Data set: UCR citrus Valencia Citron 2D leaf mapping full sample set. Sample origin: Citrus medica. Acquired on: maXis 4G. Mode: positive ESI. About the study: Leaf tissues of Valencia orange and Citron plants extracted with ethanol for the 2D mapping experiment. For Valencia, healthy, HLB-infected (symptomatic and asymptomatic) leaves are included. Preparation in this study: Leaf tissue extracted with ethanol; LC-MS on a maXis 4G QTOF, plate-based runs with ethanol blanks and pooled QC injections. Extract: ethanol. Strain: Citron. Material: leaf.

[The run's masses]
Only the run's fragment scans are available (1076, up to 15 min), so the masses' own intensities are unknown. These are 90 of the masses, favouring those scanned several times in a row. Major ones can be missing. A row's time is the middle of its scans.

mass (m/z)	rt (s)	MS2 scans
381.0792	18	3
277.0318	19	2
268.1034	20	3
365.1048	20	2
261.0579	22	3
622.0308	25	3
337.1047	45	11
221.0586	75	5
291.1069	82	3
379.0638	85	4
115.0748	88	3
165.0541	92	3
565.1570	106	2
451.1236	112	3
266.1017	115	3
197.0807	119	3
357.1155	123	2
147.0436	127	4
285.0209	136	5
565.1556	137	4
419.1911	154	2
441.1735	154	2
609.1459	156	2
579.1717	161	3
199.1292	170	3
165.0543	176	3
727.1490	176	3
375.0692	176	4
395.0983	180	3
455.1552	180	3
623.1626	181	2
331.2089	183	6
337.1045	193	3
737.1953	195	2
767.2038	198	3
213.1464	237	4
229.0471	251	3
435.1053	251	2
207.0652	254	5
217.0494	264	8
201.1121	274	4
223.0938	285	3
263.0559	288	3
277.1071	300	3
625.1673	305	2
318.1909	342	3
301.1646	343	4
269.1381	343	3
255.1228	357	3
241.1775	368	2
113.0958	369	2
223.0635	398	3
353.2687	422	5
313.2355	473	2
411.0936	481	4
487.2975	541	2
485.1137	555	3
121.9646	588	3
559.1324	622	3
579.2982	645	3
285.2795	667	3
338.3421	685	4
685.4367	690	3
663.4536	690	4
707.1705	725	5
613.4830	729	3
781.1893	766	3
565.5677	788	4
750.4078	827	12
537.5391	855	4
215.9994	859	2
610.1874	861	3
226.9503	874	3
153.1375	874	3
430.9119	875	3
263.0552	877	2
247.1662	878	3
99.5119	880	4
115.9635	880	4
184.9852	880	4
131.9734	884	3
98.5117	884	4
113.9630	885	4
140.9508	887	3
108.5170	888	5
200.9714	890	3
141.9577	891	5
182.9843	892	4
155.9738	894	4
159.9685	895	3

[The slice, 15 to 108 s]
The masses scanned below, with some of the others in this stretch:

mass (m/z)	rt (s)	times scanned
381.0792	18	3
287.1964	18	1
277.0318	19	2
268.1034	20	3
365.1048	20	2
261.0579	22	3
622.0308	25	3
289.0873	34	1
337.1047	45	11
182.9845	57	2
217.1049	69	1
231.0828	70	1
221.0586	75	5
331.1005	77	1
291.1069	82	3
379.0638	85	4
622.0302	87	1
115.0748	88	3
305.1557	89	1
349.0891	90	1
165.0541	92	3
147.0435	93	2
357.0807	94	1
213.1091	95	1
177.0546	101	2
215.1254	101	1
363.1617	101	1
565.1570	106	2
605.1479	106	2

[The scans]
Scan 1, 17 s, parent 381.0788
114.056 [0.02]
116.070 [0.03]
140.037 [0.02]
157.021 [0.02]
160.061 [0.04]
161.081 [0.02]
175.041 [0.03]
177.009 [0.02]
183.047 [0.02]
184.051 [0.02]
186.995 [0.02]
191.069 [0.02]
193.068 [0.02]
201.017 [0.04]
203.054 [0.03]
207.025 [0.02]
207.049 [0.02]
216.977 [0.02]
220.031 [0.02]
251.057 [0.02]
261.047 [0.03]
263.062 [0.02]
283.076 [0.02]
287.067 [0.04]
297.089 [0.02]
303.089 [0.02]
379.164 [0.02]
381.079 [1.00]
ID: Losses from the precursor: C6H12O6 to 201.017. Ranked ion formulas (unconfirmed): C13H21N2O7S2+, score 0.12. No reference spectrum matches.

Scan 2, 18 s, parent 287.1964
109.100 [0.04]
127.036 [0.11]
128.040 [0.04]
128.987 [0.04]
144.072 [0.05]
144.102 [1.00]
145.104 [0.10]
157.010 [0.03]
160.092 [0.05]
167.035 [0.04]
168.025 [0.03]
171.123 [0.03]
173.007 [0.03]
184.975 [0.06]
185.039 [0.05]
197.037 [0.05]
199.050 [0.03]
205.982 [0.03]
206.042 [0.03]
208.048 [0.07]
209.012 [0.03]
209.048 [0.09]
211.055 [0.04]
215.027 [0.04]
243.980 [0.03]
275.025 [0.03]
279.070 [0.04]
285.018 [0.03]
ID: Tentative composition C14H27N2O4+.
Peak assignments:
109.100 C8H13+
144.102 C7H14NO2+

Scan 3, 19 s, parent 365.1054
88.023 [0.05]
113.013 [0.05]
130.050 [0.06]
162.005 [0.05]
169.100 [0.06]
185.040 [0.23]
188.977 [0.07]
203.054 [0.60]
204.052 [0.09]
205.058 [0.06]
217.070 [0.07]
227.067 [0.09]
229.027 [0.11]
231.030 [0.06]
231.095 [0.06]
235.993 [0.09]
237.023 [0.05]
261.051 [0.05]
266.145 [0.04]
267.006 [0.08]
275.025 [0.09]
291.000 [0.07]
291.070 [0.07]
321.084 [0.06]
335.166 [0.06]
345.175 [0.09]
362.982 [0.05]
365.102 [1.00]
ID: Ion formula C12H22NaO11+; adduct and structure open.

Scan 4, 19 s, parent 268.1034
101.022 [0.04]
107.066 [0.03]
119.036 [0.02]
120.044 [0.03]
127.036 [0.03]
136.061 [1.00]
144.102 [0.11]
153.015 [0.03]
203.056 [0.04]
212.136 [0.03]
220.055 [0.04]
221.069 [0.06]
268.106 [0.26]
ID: Likely formula C10H13N5O4 ([M+H]+, ion C10H14N5O4+).
Possible structures for C10H13N5O4 [M+H]+ (probability):
0.16 Adenosine, Nc1ncnc2c1ncn2C1OC(CO)C(O)C1O
0.84 not listed
Peak assignments:
136.061 C5H6N5+
144.102 C7H14NO2+
268.106 C10H14N5O4+ (precursor)

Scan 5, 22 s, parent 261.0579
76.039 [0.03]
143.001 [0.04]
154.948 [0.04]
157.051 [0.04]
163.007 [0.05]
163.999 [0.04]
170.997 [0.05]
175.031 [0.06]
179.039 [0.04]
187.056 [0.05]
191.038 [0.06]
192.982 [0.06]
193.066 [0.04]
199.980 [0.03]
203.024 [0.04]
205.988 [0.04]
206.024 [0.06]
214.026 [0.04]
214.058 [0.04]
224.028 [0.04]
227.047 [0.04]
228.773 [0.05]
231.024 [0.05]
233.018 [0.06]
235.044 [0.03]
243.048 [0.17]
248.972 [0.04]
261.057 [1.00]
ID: Tentative composition C8H14NaO8+. A better scan would help confirm this.

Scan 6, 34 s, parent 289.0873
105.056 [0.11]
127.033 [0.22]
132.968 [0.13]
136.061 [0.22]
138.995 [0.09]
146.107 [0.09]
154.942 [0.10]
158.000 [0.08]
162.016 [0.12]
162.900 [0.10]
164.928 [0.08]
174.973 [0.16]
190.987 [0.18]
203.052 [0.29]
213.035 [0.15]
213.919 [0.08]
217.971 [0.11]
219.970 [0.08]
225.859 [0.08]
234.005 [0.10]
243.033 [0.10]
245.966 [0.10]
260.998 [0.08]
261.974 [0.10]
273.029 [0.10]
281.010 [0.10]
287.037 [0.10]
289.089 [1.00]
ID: Tentative composition C10H18NaO8+. A better scan would help confirm this.

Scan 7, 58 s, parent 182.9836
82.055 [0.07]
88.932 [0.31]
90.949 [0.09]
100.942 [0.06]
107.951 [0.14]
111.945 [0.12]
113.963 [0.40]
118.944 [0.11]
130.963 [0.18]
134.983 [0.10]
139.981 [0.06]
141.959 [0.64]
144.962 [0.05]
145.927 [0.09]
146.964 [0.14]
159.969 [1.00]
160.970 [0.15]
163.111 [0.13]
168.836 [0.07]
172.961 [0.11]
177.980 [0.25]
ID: Likely inorganic or metal-containing ion.

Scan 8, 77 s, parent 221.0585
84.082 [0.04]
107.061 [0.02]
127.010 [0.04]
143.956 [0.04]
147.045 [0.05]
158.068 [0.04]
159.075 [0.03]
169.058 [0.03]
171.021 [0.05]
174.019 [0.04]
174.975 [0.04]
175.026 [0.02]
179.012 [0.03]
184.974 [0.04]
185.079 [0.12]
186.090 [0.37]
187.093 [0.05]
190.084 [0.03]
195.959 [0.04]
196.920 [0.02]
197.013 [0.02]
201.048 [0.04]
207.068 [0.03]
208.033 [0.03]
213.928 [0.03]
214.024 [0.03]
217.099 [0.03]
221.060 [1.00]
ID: Likely formula C10H9ClN4 ([M+H]+, ion C10H10ClN4+).

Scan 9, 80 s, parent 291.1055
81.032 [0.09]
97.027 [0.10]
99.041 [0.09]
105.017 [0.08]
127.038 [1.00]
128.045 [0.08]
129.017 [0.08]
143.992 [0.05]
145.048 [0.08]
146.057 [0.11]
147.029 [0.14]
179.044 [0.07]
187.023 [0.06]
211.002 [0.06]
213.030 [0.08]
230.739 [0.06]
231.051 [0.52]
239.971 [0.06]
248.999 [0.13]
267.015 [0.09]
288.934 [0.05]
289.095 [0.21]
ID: Ion formula C12H19O8+; adduct and structure open. Class: Organooxygen compounds.
Possible structures for C12H20O9 [M+H-H2O]+ (probability):
0.18 CC(C)OC1OC(COC(=O)CC(=O)O)C(O)C(O)C1O (in silico)
0.82 not listed
Peak assignments:
81.032 C5H5O+
105.017 C3H5O4+
127.038 C6H7O3+
129.017 C5H5O4+
145.048 C6H9O4+
147.029 C5H7O5+
187.023 C7H7O6+
231.051 C9H11O7+

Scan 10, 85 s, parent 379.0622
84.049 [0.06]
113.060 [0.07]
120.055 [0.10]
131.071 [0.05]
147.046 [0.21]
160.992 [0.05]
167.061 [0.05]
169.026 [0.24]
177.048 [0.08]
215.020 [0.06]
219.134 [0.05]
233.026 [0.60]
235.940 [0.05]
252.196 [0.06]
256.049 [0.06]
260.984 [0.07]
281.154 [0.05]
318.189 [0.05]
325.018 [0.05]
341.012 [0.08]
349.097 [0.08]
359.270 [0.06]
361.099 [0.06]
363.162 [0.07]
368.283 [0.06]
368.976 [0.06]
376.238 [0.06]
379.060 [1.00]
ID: Tentatively Coumaroyl + C6H9O8, O=C(C=Cc1ccc(O)cc1)OC(C(=O)O)C(O)C(O)C(O)C(=O)O or a related isomer (C15H16O10, [M+Na]+). A better scan would help confirm this.
Possible structures for C15H16O10 [M+Na]+ (probability):
0.25 Coumaroyl + C6H9O8, O=C(C=Cc1ccc(O)cc1)OC(C(=O)O)C(O)C(O)C(O)C(=O)O
0.75 not listed
Peak assignments:
113.060 C6H9O2+
131.071 C6H11O3+
169.026 C9H6NaO2+
215.020 C8H7O7+
233.026 C6H10NaO8+
260.984 C6H6NaO10+
379.060 C15H16NaO10+ (precursor)

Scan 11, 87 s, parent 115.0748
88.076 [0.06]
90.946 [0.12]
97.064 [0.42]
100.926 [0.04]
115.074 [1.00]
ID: Likely formula C6H10O2 ([M+H]+, ion C6H11O2+).
Possible structures for C6H10O2 [M+H]+ (probability):
0.27 Gamma-Caprolactone, CCC1CCC(=O)O1
0.73 not listed
Peak assignments:
97.064 C6H9O+
115.074 C6H11O2+ (precursor)

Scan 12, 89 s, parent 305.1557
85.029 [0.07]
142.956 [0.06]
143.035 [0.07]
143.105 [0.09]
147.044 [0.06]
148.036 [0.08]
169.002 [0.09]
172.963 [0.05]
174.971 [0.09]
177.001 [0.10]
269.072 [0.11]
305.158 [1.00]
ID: Tentative composition C12H26NaO7+. Another ion of the same compound would help confirm this.

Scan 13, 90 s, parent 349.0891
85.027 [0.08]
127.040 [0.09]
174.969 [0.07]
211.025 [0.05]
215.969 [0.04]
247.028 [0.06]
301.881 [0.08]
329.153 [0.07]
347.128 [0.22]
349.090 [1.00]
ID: Tentative composition C15H18NaO8+. A better scan would help confirm this.

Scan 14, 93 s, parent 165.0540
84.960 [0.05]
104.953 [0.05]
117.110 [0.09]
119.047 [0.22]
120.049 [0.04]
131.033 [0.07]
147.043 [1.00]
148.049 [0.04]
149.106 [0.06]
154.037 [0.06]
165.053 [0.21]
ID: Ion formula C9H9O3+; adduct and structure open. A better scan would help confirm this.
Peak assignments:
147.043 C9H7O2+
165.053 C9H9O3+ (precursor)

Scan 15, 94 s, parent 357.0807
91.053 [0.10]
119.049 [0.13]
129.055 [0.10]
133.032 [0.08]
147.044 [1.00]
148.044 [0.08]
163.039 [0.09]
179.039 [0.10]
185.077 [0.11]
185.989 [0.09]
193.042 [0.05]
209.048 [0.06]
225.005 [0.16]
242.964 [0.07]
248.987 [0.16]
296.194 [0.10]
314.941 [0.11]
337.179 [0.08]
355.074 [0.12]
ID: Likely Coumaroyl + C6H9O8, O=C(C=Cc1ccc(O)cc1)OC(C(=O)O)C(O)C(O)C(O)C(=O)O (C15H16O10, [M+H]+). A better scan would help confirm this.
Possible structures for C15H16O10 [M+H]+ (probability):
0.75 Coumaroyl + C6H9O8, O=C(C=Cc1ccc(O)cc1)OC(C(=O)O)C(O)C(O)C(O)C(=O)O
0.25 not listed
Peak assignments:
91.053 C7H7+ benzyl/tropylium
119.049 C8H7O+ from *C=Cc1ccc(O)cc1
129.055 C6H9O3+
147.044 C9H7O2+ coumaroyl acylium
163.039 C9H7O3+ from *OC(=O)C=Cc1ccc(O)cc1
248.987 C7H5O10+

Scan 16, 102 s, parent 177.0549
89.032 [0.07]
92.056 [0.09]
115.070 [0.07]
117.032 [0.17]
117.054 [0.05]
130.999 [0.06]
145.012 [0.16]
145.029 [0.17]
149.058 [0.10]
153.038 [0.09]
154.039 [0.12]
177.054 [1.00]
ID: Likely formula C10H8O3 ([M+H]+, ion C10H9O3+).

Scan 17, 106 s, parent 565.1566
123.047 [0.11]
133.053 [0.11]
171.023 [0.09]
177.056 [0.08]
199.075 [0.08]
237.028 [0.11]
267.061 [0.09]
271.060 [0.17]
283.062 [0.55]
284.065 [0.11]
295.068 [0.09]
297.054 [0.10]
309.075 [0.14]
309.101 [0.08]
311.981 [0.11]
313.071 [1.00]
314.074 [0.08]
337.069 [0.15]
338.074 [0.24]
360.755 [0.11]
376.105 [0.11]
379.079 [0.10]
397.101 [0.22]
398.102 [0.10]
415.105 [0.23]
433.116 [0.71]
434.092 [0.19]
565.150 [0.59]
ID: Ion formula C26H29O14+; adduct and structure open. A better scan would help confirm this.

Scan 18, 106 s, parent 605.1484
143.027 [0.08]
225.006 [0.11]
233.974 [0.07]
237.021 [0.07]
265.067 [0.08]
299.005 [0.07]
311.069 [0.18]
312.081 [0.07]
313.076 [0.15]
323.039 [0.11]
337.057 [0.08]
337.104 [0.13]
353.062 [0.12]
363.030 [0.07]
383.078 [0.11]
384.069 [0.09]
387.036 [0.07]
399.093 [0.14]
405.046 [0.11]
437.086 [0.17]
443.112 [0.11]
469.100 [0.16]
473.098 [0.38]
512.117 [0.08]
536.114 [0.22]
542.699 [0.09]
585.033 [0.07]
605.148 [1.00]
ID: Tentative composition C26H30NaO15+. A better scan would help confirm this.
Peak assignments:
237.021 C5H10NaO9+
265.067 C11H14NaO6+
299.005 C11H7O10+
337.057 C15H13O9+
363.030 C14H12NaO10+
399.093 C17H19O11+
405.046 C18H13O11+
469.100 C20H21O13+
605.148 C26H30NaO15+ (precursor)

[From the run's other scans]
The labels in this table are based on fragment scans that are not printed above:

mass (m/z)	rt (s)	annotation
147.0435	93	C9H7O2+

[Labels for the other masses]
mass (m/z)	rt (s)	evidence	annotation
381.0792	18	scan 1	unknown
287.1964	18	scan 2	tentatively C14H27N2O4+
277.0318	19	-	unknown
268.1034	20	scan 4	probably C10H13N5O4 [M+H]+
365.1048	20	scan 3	probably C12H22NaO11+
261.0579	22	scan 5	tentatively C8H14NaO8+
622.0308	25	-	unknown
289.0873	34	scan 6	tentatively C10H18NaO8+
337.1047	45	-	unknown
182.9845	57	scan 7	probably an inorganic or metal-containing ion
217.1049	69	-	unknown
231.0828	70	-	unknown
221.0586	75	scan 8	probably C10H9ClN4 [M+H]+
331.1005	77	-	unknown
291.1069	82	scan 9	C12H19O8+
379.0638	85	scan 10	tentatively Coumaroyl + C6H9O8 or an isomer, C15H16O10 [M+Na]+
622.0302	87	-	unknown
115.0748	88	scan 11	probably C6H10O2 [M+H]+
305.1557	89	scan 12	tentatively C12H26NaO7+
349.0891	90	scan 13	tentatively C15H18NaO8+
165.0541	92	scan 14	probably C9H9O3+
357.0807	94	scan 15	likely Coumaroyl + C6H9O8, C15H16O10 [M+H]+
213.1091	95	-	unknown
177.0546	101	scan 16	probably C10H8O3 [M+H]+
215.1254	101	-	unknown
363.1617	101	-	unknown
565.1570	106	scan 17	probably C26H29O14+
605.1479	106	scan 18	tentatively C26H30NaO15+